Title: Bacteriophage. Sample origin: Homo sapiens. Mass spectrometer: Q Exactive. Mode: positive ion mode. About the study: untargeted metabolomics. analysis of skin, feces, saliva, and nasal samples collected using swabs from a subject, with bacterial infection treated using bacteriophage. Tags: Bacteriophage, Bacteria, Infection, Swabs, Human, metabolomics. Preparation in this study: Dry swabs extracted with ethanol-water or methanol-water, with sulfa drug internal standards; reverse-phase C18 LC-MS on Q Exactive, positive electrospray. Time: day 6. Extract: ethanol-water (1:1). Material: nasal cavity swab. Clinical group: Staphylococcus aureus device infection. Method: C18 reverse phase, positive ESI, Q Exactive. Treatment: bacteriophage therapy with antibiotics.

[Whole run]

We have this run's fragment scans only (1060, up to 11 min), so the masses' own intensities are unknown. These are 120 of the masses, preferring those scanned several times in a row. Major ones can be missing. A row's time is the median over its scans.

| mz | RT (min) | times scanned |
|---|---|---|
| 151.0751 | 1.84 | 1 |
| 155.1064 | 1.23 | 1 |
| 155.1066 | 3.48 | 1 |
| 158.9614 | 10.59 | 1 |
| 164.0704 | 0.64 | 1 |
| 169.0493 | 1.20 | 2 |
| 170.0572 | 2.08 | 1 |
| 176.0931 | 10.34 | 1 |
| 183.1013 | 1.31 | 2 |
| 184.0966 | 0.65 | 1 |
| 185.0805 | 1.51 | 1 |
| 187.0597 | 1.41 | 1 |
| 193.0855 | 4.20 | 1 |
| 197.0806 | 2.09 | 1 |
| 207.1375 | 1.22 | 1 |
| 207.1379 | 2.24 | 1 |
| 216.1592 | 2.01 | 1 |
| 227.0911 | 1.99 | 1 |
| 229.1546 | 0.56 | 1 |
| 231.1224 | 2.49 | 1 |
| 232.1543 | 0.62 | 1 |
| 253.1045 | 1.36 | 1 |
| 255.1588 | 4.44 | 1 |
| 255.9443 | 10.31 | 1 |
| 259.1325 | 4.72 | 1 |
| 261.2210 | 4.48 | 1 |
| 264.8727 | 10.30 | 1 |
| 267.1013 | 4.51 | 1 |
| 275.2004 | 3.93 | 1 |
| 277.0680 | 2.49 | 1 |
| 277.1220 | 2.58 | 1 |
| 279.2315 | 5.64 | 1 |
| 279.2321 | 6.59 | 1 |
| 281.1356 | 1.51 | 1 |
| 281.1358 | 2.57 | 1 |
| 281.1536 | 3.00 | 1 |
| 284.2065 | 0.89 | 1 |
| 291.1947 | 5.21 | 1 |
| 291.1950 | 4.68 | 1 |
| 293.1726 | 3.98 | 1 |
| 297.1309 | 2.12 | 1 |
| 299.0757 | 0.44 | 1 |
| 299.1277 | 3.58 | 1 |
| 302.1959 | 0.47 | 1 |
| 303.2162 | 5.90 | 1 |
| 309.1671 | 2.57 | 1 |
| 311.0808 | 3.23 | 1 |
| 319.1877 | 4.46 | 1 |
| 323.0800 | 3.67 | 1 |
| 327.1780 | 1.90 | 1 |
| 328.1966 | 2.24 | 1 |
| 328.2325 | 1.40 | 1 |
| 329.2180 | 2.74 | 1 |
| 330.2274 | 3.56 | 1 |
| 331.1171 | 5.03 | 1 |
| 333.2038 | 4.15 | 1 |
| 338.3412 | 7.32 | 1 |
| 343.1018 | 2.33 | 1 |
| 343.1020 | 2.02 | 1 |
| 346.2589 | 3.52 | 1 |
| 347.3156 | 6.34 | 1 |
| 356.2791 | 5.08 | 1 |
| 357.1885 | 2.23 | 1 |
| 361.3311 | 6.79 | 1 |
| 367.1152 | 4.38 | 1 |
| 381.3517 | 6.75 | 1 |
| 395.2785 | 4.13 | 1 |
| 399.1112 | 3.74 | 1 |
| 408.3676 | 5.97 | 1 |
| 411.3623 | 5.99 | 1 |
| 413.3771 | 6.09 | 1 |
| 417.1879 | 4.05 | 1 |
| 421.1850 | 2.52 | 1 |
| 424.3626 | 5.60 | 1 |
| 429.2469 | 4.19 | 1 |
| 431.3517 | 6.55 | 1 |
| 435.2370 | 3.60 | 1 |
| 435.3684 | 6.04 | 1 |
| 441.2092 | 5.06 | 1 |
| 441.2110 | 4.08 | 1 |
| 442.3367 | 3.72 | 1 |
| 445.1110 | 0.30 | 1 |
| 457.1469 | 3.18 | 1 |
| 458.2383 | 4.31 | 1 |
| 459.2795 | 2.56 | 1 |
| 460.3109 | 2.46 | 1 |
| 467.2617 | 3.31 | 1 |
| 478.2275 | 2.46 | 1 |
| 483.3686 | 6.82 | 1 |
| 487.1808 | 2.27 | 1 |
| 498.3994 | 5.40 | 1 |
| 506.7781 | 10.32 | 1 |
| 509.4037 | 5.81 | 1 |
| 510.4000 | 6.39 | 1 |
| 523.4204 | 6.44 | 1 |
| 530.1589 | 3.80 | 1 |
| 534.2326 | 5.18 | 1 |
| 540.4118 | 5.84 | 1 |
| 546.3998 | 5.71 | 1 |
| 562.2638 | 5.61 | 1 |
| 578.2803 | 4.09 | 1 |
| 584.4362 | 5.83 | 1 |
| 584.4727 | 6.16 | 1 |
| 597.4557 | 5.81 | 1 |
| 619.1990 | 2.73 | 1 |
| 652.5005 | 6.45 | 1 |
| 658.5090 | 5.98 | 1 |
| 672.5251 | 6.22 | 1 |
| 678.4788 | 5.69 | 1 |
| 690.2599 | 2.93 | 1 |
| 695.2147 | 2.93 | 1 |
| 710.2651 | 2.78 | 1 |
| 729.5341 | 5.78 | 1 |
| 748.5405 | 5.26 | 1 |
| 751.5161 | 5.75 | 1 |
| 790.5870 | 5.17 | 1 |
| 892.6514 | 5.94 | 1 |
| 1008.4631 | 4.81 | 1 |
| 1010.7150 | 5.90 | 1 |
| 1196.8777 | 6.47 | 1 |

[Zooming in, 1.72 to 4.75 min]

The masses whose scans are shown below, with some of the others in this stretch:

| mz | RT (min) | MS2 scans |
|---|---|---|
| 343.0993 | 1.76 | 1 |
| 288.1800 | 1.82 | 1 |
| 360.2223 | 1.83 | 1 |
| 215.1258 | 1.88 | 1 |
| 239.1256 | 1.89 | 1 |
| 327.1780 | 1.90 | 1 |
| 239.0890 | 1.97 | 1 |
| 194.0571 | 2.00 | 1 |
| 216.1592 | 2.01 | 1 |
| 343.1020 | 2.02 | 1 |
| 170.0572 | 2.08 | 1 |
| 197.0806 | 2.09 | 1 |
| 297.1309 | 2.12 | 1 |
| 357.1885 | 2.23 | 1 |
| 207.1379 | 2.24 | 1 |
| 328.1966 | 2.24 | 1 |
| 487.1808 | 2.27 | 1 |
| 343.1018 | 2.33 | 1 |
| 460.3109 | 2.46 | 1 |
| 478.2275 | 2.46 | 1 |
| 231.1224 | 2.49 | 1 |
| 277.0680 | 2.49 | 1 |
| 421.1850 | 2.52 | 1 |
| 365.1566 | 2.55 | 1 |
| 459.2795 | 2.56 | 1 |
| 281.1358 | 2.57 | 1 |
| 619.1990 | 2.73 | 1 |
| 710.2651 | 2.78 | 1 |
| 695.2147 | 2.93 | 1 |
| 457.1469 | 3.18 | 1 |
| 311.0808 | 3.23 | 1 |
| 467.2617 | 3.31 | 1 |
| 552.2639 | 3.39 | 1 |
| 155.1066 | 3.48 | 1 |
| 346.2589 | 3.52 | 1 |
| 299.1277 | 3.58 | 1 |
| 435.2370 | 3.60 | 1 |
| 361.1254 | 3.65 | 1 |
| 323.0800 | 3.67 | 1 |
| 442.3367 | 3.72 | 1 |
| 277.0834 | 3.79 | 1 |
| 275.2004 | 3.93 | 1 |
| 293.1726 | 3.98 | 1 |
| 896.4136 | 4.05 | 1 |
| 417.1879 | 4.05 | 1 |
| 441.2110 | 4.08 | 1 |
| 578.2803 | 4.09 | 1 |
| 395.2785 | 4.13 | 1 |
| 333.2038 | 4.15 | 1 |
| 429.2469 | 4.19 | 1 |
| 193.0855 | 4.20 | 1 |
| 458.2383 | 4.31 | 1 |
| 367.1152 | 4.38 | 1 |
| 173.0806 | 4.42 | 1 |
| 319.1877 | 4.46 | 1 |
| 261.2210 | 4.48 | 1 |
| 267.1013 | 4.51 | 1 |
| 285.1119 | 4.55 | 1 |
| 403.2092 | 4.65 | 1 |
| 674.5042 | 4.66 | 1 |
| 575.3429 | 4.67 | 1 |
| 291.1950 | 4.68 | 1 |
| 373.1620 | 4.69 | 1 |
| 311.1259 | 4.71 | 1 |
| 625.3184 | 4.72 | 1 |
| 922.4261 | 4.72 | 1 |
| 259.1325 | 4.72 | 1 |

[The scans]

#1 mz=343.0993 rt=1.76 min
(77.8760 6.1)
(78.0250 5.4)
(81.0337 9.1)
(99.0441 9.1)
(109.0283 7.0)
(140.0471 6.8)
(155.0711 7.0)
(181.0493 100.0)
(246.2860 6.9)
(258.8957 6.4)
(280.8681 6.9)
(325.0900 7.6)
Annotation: Tentative formulas, best first: C13H20NaO9+ 0.66; C19H19O4S+ 0.32. If right, neutral C13H20O9, [M+Na]+. If C13H20NaO9+: assigned ions: 325.0900 C13H18NaO8+, 181.0493 C9H9O4+, 155.0711 C8H11O3+, 109.0283 C6H5O2+, 99.0441 C5H7O2+, 81.0337 C5H5O+.

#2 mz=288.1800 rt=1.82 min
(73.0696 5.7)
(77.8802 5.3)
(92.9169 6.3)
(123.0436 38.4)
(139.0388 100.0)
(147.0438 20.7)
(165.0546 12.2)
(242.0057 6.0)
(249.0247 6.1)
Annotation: Ion C14H26NO5+, likely [M+NH4]+ of C14H22O5; structure open.
Fragment ions: 147.0438 C9H7O2+; 139.0388 C7H7O3+; 123.0436 C7H7O2+

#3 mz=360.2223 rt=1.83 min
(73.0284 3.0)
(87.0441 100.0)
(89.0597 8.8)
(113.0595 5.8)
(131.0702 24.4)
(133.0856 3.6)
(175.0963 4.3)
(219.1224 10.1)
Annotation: Best ion formula, uncertain: C14H34NO9+. Another ion of the same compound would help confirm this.
Fragment ions: 175.0963 C8H15O4+; 131.0702 C6H11O3+; 113.0595 C6H9O2+; 89.0597 C4H9O2+; 87.0441 C4H7O2+

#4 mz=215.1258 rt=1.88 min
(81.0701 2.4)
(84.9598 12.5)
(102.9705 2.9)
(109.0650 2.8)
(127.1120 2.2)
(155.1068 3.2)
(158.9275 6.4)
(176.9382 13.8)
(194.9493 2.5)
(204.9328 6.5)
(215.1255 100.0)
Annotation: Reads as inorganic or metal-containing ion.

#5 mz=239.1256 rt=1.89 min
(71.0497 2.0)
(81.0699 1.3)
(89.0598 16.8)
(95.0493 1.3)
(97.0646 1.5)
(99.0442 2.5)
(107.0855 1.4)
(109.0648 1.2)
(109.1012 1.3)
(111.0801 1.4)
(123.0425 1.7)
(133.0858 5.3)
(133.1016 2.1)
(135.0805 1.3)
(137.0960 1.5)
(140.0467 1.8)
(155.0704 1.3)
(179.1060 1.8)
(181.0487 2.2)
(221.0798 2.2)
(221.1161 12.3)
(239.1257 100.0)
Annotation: Ion C11H20NaO4+, likely [M+Na]+ of C11H20O4; structure open. A better scan would help confirm this.
Fragment ions: 239.1257 C11H20NaO4+ (precursor); 179.1060 C11H15O2+; 155.0704 C8H11O3+; 137.0960 C9H13O+; 135.0805 C9H11O+; 133.1016 C10H13+; 133.0858 C6H13O3+; 123.0425 C5H8NaO2+; 111.0801 C7H11O+; 109.1012 C8H13+; 109.0648 C7H9O+; 107.0855 C8H11+; 99.0442 C5H7O2+; 97.0646 C6H9O+; 95.0493 C6H7O+; 89.0598 C4H9O2+; 81.0699 C6H9+; 71.0497 C4H7O+

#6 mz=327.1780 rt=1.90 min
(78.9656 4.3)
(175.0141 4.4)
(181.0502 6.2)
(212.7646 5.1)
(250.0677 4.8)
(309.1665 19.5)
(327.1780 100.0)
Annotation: Best ion formula, uncertain: C15H28NaO6+. A better scan would help confirm this.

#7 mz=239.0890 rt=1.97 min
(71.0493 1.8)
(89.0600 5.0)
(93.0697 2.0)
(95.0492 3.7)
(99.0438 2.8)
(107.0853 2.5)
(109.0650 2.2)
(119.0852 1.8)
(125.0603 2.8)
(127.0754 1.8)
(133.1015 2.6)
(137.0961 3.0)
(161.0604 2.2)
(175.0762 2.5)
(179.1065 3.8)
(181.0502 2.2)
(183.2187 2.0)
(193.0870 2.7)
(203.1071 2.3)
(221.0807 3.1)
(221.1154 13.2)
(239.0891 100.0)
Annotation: Best ion formula, uncertain: C10H16NaO5+. A better scan would help confirm this.

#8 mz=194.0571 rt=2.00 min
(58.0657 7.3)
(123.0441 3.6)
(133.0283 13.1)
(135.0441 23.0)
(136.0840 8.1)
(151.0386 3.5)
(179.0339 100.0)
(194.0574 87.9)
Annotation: Likely calcium adduct ion: CaC4H14N2O4+.

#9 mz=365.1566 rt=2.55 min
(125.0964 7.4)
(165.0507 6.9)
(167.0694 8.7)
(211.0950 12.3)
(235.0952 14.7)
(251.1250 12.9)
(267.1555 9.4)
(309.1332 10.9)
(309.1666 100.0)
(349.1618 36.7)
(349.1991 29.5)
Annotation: By mass alone: 125.0964 C8H13O+. Tentative formulas, best first: C17H26NaO7+ 0.18.

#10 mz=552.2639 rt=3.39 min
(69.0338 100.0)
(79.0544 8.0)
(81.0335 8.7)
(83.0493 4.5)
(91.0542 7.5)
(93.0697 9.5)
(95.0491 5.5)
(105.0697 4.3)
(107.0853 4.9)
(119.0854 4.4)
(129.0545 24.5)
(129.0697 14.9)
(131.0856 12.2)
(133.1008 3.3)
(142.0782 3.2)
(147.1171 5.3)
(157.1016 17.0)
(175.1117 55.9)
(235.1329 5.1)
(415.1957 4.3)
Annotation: Tentative formulas, best first: C24H42NO13+ 0.84. If right, neutral C24H38O13, [M+NH4]+. If C24H42NO13+: assigned ions: 415.1957 C20H31O9+, 235.1329 C14H19O3+, 175.1117 C12H15O+, 157.1016 C12H13+, 147.1171 C11H15+, 131.0856 C10H11+, 129.0697 C10H9+, 129.0545 C6H9O3+, 119.0854 C9H11+, 107.0853 C8H11+, 105.0697 C8H9+, 95.0491 C6H7O+, 93.0697 C7H9+, 91.0542 C7H7+, 83.0493 C5H7O+, 81.0335 C5H5O+, 79.0544 C6H7+, 69.0338 C4H5O+.

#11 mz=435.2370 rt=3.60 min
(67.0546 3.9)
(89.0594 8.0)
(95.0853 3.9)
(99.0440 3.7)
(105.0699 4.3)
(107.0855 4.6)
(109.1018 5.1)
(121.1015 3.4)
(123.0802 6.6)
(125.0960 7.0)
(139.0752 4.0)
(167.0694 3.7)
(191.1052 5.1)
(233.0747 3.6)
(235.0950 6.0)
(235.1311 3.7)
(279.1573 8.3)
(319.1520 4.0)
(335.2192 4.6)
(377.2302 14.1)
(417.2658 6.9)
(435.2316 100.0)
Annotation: By mass alone: 139.0752 C8H11O2+, 125.0960 C8H13O+, 123.0802 C8H11O+, 121.1015 C9H13+, 107.0855 C8H11+, 105.0699 C8H9+, 99.0440 C5H7O2+, 95.0853 C7H11+, 89.0594 C4H9O2+, 67.0546 C5H7+.

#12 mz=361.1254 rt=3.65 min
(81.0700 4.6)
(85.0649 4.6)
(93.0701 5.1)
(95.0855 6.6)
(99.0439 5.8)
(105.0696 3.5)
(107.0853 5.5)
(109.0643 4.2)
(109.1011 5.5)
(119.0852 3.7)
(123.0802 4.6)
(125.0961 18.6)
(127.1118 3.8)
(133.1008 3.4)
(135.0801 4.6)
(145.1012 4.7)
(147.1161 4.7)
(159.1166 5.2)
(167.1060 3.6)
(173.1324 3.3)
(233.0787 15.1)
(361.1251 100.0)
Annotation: Ion C17H22NaO7+, likely [M+Na]+ of C17H22O7; structure open. Another ion of the same compound would help confirm this.
Fragment ions: 361.1251 C17H22NaO7+ (precursor); 233.0787 C11H14NaO4+; 173.1324 C13H17+; 167.1060 C10H15O2+; 159.1166 C12H15+; 147.1161 C11H15+; 145.1012 C11H13+; 135.0801 C9H11O+; 133.1008 C10H13+; 127.1118 C8H15O+; 125.0961 C8H13O+; 123.0802 C8H11O+; 119.0852 C9H11+; 109.1011 C8H13+; 109.0643 C7H9O+; 107.0853 C8H11+; 105.0696 C8H9+; 99.0439 C5H7O2+; 95.0855 C7H11+; 93.0701 C7H9+; 85.0649 C5H9O+; 81.0700 C6H9+

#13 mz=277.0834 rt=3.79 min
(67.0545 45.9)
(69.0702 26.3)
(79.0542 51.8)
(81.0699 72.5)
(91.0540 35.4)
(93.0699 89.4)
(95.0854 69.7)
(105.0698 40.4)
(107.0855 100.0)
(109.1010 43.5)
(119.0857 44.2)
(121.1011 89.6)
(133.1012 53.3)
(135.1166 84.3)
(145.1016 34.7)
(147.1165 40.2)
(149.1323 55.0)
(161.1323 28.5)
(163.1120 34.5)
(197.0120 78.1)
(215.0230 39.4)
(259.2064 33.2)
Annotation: Ion C13H18KO4+, likely [M+K]+ of C13H18O4; structure open. Another ion of the same compound would help confirm this.
Fragment ions: 163.1120 C11H15O+; 149.1323 C11H17+; 147.1165 C11H15+; 145.1016 C11H13+; 135.1166 C10H15+; 133.1012 C10H13+; 121.1011 C9H13+; 119.0857 C9H11+; 109.1010 C8H13+; 107.0855 C8H11+; 105.0698 C8H9+; 95.0854 C7H11+; 93.0699 C7H9+; 91.0540 C7H7+; 81.0699 C6H9+; 79.0542 C6H7+; 69.0702 C5H9+; 67.0545 C5H7+

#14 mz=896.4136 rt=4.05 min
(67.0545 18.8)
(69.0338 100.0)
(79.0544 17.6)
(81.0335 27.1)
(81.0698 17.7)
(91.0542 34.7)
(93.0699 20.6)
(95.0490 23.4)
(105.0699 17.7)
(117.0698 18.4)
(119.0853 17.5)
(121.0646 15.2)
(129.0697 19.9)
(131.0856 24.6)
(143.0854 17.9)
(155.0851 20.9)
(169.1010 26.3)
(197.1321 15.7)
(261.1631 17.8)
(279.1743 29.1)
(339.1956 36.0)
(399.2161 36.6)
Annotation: By mass alone: 169.1010 C13H13+, 155.0851 C12H11+, 143.0854 C11H11+, 131.0856 C10H11+, 129.0697 C10H9+, 121.0646 C8H9O+, 119.0853 C9H11+, 117.0698 C9H9+, 105.0699 C8H9+, 95.0490 C6H7O+, 93.0699 C7H9+, 91.0542 C7H7+, 81.0698 C6H9+, 81.0335 C5H5O+, 79.0544 C6H7+, 69.0338 C4H5O+, 67.0545 C5H7+.

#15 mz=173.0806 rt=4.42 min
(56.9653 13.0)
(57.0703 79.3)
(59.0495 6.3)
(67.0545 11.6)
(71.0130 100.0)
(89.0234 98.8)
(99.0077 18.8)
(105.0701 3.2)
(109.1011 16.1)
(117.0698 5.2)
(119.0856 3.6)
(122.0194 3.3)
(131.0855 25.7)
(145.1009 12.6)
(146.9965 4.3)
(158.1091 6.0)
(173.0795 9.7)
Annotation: Ion C8H13O4+, likely [M+H]+ of C8H12O4; structure open.
Fragment ions: 173.0795 C8H13O4+ (precursor); 99.0077 C4H3O3+; 89.0234 C3H5O3+; 71.0130 C3H3O2+; 67.0545 C5H7+; 59.0495 C3H7O+; 57.0703 C4H9+

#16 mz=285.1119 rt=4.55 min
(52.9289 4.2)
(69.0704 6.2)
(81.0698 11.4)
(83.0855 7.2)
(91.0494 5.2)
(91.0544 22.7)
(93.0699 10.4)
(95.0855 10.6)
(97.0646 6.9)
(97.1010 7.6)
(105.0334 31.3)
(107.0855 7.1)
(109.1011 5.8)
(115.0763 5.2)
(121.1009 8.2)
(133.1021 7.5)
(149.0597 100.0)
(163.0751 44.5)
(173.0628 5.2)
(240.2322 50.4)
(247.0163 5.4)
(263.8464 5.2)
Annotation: Ion C17H17O4+, likely [M+H]+ of C17H16O4; structure open.
Fragment ions: 163.0751 C10H11O2+; 149.0597 C9H9O2+; 133.1021 C10H13+; 121.1009 C9H13+; 115.0763 C6H11O2+; 107.0855 C8H11+; 105.0334 C7H5O+; 97.0646 C6H9O+; 95.0855 C7H11+; 93.0699 C7H9+; 91.0544 C7H7+; 83.0855 C6H11+; 81.0698 C6H9+; 69.0704 C5H9+

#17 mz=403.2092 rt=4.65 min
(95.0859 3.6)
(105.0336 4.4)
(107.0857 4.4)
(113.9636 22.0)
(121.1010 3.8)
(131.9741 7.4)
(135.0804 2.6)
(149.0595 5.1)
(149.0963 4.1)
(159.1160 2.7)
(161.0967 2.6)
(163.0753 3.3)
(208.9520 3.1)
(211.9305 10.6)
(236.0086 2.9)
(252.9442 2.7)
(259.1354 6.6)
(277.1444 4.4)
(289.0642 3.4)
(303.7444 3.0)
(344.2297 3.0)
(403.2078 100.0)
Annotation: Best ion formula, uncertain: C21H32NaO6+. A better scan would help confirm this.

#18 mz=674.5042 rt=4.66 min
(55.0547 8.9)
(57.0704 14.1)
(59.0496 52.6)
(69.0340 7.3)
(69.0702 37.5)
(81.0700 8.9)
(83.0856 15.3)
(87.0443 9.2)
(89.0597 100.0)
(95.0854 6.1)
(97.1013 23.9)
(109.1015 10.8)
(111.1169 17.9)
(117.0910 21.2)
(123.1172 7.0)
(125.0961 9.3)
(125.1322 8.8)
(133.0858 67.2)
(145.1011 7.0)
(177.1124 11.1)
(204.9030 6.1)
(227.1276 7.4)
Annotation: Tentatively CCCCCCCCCCCOCCOCCOCCOCCOCCOCCOCCOCCOCCOCCOCCO or a related isomer (C33H68O12, [M+NH4]+).
Fragment ions: 227.1276 C12H19O4+; 177.1124 C8H17O4+; 145.1011 C11H13+; 133.0858 C6H13O3+; 125.1322 C9H17+; 125.0961 C8H13O+; 123.1172 C9H15+; 117.0910 C6H13O2+; 111.1169 C8H15+; 109.1015 C8H13+; 97.1013 C7H13+; 95.0854 C7H11+; 89.0597 C4H9O2+; 87.0443 C4H7O2+; 83.0856 C6H11+; 81.0700 C6H9+; 69.0702 C5H9+; 69.0340 C4H5O+; 59.0496 C3H7O+; 57.0704 C4H9+; 55.0547 C4H7+

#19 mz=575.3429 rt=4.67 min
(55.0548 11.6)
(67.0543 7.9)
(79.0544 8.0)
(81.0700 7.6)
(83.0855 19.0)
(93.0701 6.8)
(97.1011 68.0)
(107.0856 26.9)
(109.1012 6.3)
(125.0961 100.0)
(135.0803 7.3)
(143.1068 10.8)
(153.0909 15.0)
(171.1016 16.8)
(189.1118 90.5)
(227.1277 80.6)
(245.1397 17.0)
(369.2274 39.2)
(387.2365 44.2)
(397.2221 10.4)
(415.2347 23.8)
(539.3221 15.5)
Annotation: Best ion formula, uncertain: C29H51O11+.
Fragment ions: 539.3221 C29H47O9+; 397.2221 C21H33O7+; 387.2365 C20H35O7+; 369.2274 C20H33O6+; 227.1277 C12H19O4+; 189.1118 C9H17O4+; 171.1016 C9H15O3+; 153.0909 C9H13O2+; 143.1068 C8H15O2+; 135.0803 C9H11O+; 125.0961 C8H13O+; 109.1012 C8H13+; 107.0856 C8H11+; 97.1011 C7H13+; 93.0701 C7H9+; 83.0855 C6H11+; 81.0700 C6H9+; 79.0544 C6H7+; 67.0543 C5H7+; 55.0548 C4H7+

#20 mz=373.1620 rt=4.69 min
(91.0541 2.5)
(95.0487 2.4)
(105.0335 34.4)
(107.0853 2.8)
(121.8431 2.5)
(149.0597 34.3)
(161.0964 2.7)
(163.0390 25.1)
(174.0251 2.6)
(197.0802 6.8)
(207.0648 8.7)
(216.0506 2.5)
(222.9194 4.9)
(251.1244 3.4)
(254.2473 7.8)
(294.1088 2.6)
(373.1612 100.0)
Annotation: Ion C19H26NaO6+, likely [M+Na]+ of C19H26O6; structure open. A better scan would help confirm this.
Fragment ions: 373.1612 C19H26NaO6+ (precursor); 251.1244 C12H20NaO4+; 207.0648 C11H11O4+; 197.0802 C10H13O4+; 163.0390 C9H7O3+; 161.0964 C11H13O+; 149.0597 C9H9O2+; 107.0853 C8H11+; 105.0335 C7H5O+; 95.0487 C6H7O+; 91.0541 C7H7+

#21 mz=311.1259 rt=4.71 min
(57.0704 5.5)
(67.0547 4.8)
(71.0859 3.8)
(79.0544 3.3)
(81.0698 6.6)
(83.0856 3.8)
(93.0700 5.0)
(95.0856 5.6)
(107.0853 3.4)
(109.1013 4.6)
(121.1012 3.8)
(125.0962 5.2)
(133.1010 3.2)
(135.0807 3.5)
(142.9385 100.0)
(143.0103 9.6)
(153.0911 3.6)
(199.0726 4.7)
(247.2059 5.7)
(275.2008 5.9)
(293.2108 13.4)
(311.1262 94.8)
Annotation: By mass alone: 125.0962 C8H13O+, 95.0856 C7H11+, 81.0698 C6H9+.

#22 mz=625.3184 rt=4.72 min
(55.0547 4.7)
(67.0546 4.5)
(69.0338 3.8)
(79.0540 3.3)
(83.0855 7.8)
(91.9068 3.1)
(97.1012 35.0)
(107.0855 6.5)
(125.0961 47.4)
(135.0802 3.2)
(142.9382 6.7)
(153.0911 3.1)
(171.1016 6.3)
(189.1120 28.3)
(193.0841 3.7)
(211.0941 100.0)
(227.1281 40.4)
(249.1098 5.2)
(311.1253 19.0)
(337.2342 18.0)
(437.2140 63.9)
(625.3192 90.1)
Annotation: Best ion formula, uncertain: C30H50NaO12+.
Fragment ions: 625.3192 C30H50NaO12+ (precursor); 437.2140 C21H34NaO8+; 337.2342 C18H34NaO4+; 249.1098 C12H18NaO4+; 227.1281 C12H19O4+; 211.0941 C9H16NaO4+; 189.1120 C9H17O4+; 171.1016 C9H15O3+; 125.0961 C8H13O+; 107.0855 C8H11+; 97.1012 C7H13+; 83.0855 C6H11+; 67.0546 C5H7+; 55.0547 C4H7+

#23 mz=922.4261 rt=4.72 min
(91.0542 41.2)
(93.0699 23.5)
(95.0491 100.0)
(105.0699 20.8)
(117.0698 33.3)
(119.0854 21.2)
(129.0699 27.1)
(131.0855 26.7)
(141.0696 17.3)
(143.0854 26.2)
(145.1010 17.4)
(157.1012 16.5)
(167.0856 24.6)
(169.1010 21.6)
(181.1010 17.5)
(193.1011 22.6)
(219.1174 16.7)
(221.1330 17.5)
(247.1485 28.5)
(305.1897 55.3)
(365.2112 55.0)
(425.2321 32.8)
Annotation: By mass alone: 169.1010 C13H13+, 167.0856 C13H11+, 157.1012 C12H13+, 145.1010 C11H13+, 143.0854 C11H11+, 141.0696 C11H9+, 131.0855 C10H11+, 129.0699 C10H9+, 119.0854 C9H11+, 117.0698 C9H9+, 105.0699 C8H9+, 95.0491 C6H7O+, 93.0699 C7H9+, 91.0542 C7H7+.

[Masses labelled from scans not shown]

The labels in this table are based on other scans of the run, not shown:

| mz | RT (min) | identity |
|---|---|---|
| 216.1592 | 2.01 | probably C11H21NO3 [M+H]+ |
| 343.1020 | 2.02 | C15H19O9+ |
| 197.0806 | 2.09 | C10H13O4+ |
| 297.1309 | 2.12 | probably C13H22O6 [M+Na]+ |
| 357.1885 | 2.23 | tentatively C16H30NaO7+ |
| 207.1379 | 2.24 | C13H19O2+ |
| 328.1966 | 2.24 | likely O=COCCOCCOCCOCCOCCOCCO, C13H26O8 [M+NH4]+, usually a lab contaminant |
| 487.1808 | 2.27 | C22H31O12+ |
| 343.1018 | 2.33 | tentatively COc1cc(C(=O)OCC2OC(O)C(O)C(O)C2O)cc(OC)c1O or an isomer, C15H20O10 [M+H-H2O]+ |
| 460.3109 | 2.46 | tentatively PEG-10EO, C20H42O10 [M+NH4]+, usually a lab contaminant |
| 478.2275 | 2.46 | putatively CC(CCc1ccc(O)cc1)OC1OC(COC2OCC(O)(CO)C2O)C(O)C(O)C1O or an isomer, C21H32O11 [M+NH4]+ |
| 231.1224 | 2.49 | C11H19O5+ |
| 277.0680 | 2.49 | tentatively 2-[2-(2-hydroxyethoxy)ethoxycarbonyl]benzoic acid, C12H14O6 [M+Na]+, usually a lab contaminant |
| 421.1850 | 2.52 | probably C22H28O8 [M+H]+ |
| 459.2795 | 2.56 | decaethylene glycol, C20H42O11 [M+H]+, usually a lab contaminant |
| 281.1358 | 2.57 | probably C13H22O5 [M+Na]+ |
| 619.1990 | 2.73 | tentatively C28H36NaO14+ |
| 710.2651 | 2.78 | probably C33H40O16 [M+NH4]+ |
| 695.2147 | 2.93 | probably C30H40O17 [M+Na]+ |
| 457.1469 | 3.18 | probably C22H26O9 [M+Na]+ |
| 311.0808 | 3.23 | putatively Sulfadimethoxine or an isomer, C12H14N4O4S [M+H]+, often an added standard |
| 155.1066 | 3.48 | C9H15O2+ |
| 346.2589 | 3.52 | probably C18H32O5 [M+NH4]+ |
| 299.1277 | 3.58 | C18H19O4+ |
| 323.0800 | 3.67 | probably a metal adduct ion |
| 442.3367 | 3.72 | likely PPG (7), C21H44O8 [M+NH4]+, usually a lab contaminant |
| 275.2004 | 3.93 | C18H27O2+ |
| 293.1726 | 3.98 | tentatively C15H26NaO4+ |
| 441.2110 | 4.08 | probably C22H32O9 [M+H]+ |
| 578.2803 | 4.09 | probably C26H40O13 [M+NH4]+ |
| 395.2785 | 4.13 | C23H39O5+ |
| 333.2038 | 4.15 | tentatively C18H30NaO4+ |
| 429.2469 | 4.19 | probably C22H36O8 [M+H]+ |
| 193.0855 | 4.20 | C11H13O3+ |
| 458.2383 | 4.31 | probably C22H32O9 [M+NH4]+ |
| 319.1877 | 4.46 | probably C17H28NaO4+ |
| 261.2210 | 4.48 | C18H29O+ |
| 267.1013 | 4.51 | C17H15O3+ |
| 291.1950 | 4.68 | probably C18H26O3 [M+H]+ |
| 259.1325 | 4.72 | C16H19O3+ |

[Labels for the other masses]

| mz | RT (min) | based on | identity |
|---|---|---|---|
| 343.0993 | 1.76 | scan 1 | unlabelled |
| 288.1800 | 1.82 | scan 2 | probably C14H22O5 [M+NH4]+ |
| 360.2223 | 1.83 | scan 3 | tentatively C14H34NO9+, in a PEG-type series, so probably a contaminant |
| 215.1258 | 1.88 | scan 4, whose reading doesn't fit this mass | unlabelled |
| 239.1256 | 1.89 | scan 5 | probably C11H20O4 [M+Na]+ |
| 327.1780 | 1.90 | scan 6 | tentatively C15H28NaO6+ |
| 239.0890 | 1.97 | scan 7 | tentatively C10H16NaO5+ |
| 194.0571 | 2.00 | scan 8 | probably a calcium adduct ion |
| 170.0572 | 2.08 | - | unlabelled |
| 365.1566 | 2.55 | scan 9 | unlabelled |
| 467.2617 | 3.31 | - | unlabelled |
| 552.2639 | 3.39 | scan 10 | unlabelled |
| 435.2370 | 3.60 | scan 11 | unlabelled |
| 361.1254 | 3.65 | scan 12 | probably C17H22O7 [M+Na]+ |
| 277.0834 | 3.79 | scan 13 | probably C13H18O4 [M+K]+ |
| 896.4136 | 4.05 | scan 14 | unlabelled |
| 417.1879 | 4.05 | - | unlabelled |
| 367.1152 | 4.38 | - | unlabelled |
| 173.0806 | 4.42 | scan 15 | probably C8H12O4 [M+H]+ |
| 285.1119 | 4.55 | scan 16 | probably C17H16O4 [M+H]+ |
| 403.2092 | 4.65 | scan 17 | tentatively C21H32NaO6+ |
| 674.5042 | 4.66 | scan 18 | tentatively CCCCCCCCCCCOCCOCCOCCOCCOCCOCCOCCOCCOCCOCCOCCO or an isomer, C33H68O12 [M+NH4]+, usually a lab contaminant |
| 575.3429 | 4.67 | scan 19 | tentatively C29H51O11+ |
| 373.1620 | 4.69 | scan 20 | probably C19H26O6 [M+Na]+ |
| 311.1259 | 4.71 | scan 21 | unlabelled |
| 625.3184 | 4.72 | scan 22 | tentatively C30H50NaO12+ |
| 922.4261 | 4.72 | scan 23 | unlabelled |